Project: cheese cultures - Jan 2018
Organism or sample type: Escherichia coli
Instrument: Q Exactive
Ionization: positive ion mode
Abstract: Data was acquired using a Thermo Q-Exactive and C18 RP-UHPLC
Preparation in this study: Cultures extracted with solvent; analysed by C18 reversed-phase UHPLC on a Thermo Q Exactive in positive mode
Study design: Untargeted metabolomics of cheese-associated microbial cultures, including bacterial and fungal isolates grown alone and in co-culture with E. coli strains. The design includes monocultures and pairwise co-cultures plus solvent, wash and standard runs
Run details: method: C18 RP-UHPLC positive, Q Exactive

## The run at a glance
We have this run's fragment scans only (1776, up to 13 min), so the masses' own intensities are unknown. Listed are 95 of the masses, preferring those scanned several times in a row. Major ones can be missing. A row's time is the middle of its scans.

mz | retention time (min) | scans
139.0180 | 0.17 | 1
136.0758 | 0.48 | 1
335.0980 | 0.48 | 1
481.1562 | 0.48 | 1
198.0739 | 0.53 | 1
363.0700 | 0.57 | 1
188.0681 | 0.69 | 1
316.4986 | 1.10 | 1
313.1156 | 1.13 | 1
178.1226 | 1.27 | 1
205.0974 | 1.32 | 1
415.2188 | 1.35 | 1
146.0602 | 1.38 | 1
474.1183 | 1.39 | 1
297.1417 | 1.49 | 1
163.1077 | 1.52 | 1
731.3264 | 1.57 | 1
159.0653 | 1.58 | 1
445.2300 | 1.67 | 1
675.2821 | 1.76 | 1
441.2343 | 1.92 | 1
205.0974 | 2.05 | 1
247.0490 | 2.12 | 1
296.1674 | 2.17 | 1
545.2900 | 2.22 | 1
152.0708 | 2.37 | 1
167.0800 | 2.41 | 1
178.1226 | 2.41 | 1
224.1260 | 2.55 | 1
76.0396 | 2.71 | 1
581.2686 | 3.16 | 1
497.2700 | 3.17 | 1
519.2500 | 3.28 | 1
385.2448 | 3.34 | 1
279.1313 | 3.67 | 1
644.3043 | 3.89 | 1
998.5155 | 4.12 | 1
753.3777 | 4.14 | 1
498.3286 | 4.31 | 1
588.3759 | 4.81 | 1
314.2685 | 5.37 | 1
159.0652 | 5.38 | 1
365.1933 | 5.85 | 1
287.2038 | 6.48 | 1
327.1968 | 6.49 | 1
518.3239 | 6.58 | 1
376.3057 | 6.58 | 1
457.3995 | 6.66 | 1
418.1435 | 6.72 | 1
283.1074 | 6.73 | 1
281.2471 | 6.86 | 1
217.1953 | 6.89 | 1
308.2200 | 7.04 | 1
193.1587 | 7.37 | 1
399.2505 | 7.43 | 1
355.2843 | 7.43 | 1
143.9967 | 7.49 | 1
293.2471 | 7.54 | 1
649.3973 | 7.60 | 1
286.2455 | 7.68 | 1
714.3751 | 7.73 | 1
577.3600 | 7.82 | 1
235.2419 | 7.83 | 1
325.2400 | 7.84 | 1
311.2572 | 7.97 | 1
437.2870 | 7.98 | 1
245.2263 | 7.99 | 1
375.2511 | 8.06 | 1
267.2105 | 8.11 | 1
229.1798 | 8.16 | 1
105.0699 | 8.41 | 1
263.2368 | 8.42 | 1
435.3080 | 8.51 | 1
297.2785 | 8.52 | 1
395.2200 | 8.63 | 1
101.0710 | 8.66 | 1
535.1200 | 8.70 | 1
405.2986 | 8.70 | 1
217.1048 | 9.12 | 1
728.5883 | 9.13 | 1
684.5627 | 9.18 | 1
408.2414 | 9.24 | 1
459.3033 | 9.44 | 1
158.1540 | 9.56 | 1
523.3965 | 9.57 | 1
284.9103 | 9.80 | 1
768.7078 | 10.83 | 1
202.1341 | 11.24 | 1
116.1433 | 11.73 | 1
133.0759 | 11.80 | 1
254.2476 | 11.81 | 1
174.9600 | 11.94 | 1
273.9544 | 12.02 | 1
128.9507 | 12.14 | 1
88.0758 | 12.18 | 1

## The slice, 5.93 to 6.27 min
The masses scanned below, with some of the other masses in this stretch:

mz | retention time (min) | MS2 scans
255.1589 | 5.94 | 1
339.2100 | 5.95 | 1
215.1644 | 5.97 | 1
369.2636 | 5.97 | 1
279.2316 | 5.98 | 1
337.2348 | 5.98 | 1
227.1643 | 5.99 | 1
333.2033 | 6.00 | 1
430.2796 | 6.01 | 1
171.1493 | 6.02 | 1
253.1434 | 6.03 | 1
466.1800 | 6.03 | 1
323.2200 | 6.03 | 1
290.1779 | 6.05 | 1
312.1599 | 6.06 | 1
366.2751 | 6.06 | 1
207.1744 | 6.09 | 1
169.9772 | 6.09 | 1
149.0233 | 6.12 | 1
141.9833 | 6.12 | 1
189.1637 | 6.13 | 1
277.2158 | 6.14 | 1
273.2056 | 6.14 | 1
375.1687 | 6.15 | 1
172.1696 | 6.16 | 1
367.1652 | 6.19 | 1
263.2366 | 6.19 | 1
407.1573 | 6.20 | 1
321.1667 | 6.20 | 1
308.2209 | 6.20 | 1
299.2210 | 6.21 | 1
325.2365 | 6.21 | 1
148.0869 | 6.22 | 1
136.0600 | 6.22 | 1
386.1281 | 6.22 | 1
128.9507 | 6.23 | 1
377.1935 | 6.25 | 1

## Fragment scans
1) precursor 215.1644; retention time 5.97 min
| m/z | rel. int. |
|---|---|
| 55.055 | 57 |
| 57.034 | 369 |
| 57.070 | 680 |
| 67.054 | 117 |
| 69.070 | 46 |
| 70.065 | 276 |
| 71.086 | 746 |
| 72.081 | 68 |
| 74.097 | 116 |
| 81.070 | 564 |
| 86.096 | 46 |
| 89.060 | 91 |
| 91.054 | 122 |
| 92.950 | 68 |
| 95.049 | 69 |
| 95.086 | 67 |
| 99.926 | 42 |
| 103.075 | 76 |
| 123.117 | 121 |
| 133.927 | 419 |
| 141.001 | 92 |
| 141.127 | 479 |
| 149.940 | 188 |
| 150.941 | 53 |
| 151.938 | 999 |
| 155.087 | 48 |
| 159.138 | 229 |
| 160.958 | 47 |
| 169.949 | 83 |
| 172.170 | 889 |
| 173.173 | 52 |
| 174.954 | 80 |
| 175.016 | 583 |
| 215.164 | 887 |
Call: Fragments with one fitting formula: 159.138 C9H19O2+, 141.127 C9H17O+, 123.117 C9H15+, 103.075 C5H11O2+, 95.086 C7H11+, 89.060 C4H9O2+, 81.070 C6H9+, 71.086 C5H11+, 67.054 C5H7+, 57.070 C4H9+, 57.034 C3H5O+, 55.055 C4H7+.

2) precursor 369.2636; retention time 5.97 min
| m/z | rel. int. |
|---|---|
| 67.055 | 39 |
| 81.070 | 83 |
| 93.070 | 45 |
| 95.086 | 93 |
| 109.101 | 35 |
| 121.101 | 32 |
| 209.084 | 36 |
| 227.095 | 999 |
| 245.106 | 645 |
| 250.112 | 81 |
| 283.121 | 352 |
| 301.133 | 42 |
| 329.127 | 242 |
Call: Tentative composition C21H37O5+. Much of the strong signal is not assigned to this ion.

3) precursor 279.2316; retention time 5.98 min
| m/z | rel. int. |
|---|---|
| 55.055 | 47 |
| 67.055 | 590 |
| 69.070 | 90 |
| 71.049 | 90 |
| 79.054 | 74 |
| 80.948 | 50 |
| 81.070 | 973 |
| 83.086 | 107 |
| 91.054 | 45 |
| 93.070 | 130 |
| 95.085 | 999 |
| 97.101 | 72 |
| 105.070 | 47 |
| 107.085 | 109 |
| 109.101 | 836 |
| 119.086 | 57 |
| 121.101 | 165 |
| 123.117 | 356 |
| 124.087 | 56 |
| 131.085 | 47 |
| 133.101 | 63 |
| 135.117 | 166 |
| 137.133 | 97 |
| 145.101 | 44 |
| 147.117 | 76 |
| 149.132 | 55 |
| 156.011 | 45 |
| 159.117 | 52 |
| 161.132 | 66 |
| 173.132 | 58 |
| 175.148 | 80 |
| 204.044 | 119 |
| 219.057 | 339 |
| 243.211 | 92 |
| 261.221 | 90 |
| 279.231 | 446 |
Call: Composition C18H31O2+; not identified further. Class: Fatty Acyls.
Peaks: 55.055: C4H7+; 67.055: C5H7+; 69.070: C5H9+; 71.049: C4H7O+; 79.054: C6H7+; 81.070: C6H9+; 83.086: C6H11+; 91.054: C7H7+; 93.070: C7H9+; 95.085: C7H11+; 97.101: C7H13+; 105.070: C8H9+; 107.085: C8H11+; 109.101: C8H13+; 119.086: C9H11+; 121.101: C9H13+; 123.117: C9H15+; 131.085: C10H11+; 133.101: C10H13+; 135.117: C10H15+; 137.133: C10H17+; 145.101: C11H13+; 147.117: C11H15+; 149.132: C11H17+; 161.132: C12H17+; 175.148: C13H19+; 243.211: C18H27+ (loss of 2 H2O); 261.221: C18H29O+ (loss of H2O); 279.231: C18H31O2+ (precursor)

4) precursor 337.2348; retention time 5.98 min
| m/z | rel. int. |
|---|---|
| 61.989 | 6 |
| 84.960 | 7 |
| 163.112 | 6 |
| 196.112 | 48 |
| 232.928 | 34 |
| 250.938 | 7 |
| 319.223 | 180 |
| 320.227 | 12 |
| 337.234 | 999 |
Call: Tentative composition C18H34NaO4+. This scan alone may not settle the call.
Peaks: 319.223: C18H32NaO3+ (loss of H2O); 337.234: C18H34NaO4+ (precursor)

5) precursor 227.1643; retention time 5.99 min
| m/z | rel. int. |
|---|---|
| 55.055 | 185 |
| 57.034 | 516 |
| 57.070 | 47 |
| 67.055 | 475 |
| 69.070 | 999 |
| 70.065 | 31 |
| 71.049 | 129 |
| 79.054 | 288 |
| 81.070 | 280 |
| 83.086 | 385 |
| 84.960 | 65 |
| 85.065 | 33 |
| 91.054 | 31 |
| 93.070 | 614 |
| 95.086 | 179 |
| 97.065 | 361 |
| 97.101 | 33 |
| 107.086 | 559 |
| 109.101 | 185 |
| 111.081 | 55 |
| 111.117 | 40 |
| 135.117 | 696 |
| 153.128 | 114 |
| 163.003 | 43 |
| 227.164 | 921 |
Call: Composition C13H23O3+; not identified further.
Peaks: 55.055: C4H7+; 57.034: C3H5O+; 57.070: C4H9+; 67.055: C5H7+; 69.070: C5H9+; 71.049: C4H7O+; 79.054: C6H7+; 81.070: C6H9+; 83.086: C6H11+; 93.070: C7H9+; 95.086: C7H11+; 97.065: C6H9O+; 107.086: C8H11+; 109.101: C8H13+; 111.081: C7H11O+; 135.117: C10H15+ (loss of C3H8O3); 153.128: C10H17O+ (loss of C3H6O2); 227.164: C13H23O3+ (precursor)

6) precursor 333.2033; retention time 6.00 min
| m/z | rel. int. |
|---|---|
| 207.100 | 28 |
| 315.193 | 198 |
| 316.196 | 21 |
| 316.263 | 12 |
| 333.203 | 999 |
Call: Tentative composition C18H30NaO4+.
Peaks: 207.100: C10H16NaO3+; 315.193: C18H28NaO3+ (loss of H2O); 333.203: C18H30NaO4+ (precursor)

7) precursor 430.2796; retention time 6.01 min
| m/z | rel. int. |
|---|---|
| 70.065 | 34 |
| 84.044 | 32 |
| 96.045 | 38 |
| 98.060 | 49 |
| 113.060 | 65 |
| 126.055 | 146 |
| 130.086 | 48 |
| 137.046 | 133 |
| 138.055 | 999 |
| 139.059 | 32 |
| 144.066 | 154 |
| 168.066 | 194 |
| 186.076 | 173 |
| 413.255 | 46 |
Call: Composition C22H40NO7+; not identified further. Class: Organooxygen compounds.
Candidates for C22H41NO8 [M+H-H2O]+, with the chance of each: CCCCCCCCCCCC(O)CC(=O)OC1C(O)C(CO)OC(O)C1NC(C)=O (0.09); something else (0.91)
Peaks: 98.060: C5H8NO+; 113.060: C6H9O2+; 126.055: C6H8NO2+; 130.086: C6H12NO2+; 138.055: C7H8NO2+; 144.066: C6H10NO3+; 168.066: C8H10NO3+; 186.076: C8H12NO4+; 413.255: C22H37O7+ (loss of NH3)

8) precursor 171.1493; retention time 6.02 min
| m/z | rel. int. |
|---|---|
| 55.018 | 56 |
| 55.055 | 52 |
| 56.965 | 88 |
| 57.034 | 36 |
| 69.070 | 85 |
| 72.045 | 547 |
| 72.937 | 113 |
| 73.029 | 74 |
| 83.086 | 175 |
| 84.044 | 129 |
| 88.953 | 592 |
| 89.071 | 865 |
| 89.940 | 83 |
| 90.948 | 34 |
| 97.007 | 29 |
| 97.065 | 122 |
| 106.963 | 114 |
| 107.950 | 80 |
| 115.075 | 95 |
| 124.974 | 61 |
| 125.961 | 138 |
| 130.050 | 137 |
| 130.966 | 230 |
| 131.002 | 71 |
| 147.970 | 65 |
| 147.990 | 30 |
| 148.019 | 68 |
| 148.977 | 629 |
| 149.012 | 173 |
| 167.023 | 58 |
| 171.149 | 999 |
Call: Composition C9H19N2O+; not identified further.

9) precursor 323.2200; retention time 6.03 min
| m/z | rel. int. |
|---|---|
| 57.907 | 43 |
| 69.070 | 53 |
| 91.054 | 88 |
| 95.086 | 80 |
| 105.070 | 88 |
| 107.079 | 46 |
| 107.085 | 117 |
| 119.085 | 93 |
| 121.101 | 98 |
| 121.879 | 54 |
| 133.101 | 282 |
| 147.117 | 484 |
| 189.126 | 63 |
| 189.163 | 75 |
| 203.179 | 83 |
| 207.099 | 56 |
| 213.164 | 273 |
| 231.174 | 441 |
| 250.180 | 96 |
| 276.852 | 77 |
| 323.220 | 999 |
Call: Ion C17H32NaO4+, likely [M+Na]+ of C17H32O4; structure open. This ion alone may not settle the call.
Peaks: 69.070: C5H9+; 91.054: C7H7+; 95.086: C7H11+; 105.070: C8H9+; 107.085: C8H11+; 119.085: C9H11+; 121.101: C9H13+; 133.101: C10H13+; 147.117: C11H15+; 189.126: C11H18NaO+; 189.163: C14H21+; 203.179: C15H23+; 207.099: C10H16NaO3+; 213.164: C16H21+; 231.174: C16H23O+; 323.220: C17H32NaO4+ (precursor)

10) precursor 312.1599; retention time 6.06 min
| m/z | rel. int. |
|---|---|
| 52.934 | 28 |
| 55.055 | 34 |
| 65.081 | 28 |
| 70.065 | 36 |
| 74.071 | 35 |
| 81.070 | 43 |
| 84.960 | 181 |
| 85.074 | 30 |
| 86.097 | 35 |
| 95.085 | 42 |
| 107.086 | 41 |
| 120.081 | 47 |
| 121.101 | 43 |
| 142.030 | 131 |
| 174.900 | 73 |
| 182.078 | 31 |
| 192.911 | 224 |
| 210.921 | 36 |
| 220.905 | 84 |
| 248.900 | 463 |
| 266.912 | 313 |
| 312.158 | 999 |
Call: Fragments with one fitting formula: 121.101 C9H13+, 120.081 C8H10N+, 107.086 C8H11+, 95.085 C7H11+, 86.097 C5H12N+, 81.070 C6H9+, 74.071 C2H8N3+, 70.065 C4H8N+, 55.055 C4H7+.

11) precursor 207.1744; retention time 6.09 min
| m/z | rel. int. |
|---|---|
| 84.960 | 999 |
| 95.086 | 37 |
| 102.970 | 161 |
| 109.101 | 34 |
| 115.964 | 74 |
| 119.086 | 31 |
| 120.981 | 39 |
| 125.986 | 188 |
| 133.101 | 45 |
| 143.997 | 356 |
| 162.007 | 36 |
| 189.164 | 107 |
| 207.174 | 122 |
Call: Composition C14H23O+; not identified further. Much of the strong signal is not assigned to this ion.

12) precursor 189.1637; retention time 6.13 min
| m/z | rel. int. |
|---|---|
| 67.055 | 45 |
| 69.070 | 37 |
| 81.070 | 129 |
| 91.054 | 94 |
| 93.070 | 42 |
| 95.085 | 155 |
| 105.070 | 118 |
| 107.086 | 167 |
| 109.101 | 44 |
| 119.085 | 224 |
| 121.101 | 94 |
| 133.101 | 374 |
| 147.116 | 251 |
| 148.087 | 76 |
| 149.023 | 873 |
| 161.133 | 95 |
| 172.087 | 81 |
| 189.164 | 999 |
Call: Composition C14H21+; not identified further.
Candidates for C14H22O [M+H-H2O]+, with the chance of each: C=C(C)C1CCC2(C)CCC(O)C=C2C1 (0.07); CC1(O)CCC2C=CCC3C(C21)C3(C)C (in silico) (0.03); CC1=CC2(C=CC(C)O2)C(C(C)C)CC1 (0.03); something else (0.87)
Peaks: 67.055: C5H7+; 69.070: C5H9+; 81.070: C6H9+; 91.054: C7H7+ (loss of C7H14); 93.070: C7H9+ (loss of C7H12); 95.085: C7H11+ (loss of C7H10); 105.070: C8H9+ (loss of C6H12); 107.086: C8H11+ (loss of C6H10); 109.101: C8H13+ (loss of C6H8); 119.085: C9H11+ (loss of C5H10); 121.101: C9H13+ (loss of C5H8); 133.101: C10H13+ (loss of C4H8); 147.116: C11H15+ (loss of C3H6); 161.133: C12H17+ (loss of C2H4); 189.164: C14H21+ (precursor)

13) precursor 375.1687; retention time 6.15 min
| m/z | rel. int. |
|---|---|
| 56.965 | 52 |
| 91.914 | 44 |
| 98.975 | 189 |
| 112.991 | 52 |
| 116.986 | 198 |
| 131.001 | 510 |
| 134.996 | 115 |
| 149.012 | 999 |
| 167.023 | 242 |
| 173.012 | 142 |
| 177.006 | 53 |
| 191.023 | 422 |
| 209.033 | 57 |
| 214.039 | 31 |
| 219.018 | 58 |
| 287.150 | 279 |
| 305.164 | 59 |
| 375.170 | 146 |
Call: Reads as metal adduct ion.

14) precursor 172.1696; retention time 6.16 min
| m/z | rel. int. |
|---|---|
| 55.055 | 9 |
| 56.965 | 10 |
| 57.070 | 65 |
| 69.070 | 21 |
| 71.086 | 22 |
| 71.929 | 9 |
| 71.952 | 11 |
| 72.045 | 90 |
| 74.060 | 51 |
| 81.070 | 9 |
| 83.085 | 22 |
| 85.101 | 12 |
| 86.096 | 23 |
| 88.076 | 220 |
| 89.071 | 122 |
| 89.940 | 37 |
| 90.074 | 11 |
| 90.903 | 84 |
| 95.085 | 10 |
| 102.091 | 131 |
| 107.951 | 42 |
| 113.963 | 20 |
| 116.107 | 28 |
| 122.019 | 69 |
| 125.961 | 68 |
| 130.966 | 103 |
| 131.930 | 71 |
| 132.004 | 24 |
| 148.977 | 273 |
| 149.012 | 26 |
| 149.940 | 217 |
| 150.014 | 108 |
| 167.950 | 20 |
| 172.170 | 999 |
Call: Ion C10H22NO+, likely [M+H]+ of C10H21NO; structure open.

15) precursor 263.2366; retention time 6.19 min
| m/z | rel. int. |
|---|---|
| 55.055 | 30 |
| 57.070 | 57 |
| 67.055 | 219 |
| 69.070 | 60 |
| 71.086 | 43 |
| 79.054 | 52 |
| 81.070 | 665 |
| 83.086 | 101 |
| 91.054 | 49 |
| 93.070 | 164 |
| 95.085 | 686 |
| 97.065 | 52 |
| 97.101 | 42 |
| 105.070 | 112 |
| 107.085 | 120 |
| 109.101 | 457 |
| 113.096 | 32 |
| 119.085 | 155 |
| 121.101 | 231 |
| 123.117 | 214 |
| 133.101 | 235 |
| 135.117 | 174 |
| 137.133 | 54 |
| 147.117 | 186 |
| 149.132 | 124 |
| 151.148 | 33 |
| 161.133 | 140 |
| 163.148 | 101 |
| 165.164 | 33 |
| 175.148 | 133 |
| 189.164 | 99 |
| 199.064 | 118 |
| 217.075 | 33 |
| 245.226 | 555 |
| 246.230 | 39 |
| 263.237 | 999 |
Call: Composition C18H31O+; not identified further. Class: Fatty Acyls.
Peaks: 55.055: C4H7+; 57.070: C4H9+; 67.055: C5H7+; 69.070: C5H9+; 71.086: C5H11+; 79.054: C6H7+; 81.070: C6H9+; 83.086: C6H11+; 91.054: C7H7+; 93.070: C7H9+; 95.085: C7H11+; 97.065: C6H9O+; 97.101: C7H13+; 105.070: C8H9+; 107.085: C8H11+; 109.101: C8H13+; 113.096: C7H13O+; 119.085: C9H11+; 121.101: C9H13+; 123.117: C9H15+; 133.101: C10H13+; 135.117: C10H15+; 137.133: C10H17+; 147.117: C11H15+; 149.132: C11H17+; 151.148: C11H19+; 161.133: C12H17+; 163.148: C12H19+; 165.164: C12H21+ (loss of C6H10O); 175.148: C13H19+ (loss of C5H12O); 189.164: C14H21+ (loss of C4H10O); 245.226: C18H29+ (loss of H2O); 263.237: C18H31O+ (precursor)

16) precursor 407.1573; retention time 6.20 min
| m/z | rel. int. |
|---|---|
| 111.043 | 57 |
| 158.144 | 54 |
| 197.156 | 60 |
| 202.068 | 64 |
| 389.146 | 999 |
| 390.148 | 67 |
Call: Losses from the precursor: H2O to 389.146.

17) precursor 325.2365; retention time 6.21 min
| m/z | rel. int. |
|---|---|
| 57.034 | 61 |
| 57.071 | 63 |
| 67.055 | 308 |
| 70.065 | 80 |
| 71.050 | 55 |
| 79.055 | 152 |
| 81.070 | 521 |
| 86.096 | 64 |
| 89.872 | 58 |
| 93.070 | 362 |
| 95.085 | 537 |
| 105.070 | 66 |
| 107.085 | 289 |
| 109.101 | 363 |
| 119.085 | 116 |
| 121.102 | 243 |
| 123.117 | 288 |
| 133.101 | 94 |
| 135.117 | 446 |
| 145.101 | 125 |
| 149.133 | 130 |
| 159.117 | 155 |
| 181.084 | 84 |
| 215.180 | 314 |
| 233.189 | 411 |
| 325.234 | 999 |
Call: Fragments with one fitting formula: 149.133 C11H17+, 135.117 C10H15+, 133.101 C10H13+, 123.117 C9H15+, 121.102 C9H13+, 119.085 C9H11+, 109.101 C8H13+, 107.085 C8H11+, 105.070 C8H9+, 95.085 C7H11+, 93.070 C7H9+, 86.096 C5H12N+, 81.070 C6H9+, 79.055 C6H7+, 71.050 C4H7O+, 70.065 C4H8N+, 67.055 C5H7+, 57.071 C4H9+, 57.034 C3H5O+.

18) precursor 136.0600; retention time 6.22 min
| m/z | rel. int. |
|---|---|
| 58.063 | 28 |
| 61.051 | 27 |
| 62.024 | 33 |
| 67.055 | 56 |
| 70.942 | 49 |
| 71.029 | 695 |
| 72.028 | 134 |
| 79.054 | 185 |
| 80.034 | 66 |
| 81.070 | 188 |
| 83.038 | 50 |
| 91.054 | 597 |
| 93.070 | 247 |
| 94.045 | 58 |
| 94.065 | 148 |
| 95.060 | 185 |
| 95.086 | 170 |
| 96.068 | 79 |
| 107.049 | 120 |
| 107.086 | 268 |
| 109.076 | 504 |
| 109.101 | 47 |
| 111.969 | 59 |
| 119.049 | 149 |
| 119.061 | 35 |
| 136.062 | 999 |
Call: Fragments with one fitting formula: 67.055 C5H7+.

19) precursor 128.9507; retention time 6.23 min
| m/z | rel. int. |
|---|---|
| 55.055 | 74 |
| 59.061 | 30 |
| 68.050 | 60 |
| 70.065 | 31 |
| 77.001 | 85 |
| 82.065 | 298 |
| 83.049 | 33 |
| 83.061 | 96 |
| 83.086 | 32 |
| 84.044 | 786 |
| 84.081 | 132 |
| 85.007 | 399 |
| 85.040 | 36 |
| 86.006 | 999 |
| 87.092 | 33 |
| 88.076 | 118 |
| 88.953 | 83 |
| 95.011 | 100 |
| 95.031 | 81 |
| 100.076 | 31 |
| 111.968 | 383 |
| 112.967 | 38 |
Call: Unassigned.

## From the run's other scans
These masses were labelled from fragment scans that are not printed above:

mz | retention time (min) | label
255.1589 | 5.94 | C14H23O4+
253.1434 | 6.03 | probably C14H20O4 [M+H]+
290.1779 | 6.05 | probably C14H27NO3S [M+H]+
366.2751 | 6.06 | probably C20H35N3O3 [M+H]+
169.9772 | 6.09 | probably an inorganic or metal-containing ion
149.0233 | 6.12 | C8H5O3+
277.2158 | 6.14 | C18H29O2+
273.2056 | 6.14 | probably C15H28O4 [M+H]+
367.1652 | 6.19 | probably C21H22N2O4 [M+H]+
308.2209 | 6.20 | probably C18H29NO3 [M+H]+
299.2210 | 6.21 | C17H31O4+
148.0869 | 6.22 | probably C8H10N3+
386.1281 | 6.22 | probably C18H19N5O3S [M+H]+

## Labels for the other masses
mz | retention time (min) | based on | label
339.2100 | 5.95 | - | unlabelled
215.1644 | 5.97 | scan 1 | unlabelled
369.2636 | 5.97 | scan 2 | tentatively C21H37O5+ (the spectrum may be mixed)
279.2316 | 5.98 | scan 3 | C18H31O2+
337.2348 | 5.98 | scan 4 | tentatively C18H34NaO4+
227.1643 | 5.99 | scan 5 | C13H23O3+
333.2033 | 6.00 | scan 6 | tentatively C18H30NaO4+
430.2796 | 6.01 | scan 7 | C22H40NO7+
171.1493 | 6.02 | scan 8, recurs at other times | probably C9H19N2O+ (perhaps background, or a peak's tail)
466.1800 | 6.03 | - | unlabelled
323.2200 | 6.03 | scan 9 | probably C17H32O4 [M+Na]+
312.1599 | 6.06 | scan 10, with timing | probably [M+Na]+ of the molecule that gives 290.1779 (C14H27NO3S)
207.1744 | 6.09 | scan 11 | probably C14H23O+ (the spectrum may be mixed)
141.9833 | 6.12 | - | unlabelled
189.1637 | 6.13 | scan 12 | C14H21+
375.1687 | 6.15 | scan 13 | probably a metal adduct ion
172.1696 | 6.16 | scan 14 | probably C10H21NO [M+H]+
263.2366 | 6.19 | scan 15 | C18H31O+
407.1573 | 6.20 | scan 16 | unlabelled
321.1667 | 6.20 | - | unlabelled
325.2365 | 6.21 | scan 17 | unlabelled
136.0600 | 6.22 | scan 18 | unlabelled
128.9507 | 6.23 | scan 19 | unlabelled
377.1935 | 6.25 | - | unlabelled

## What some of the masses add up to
- At 6.05 min, 2 masses probably come from one molecule, C14H27NO3S: 290.1779 [M+H]+ and 312.1599 [M+Na]+.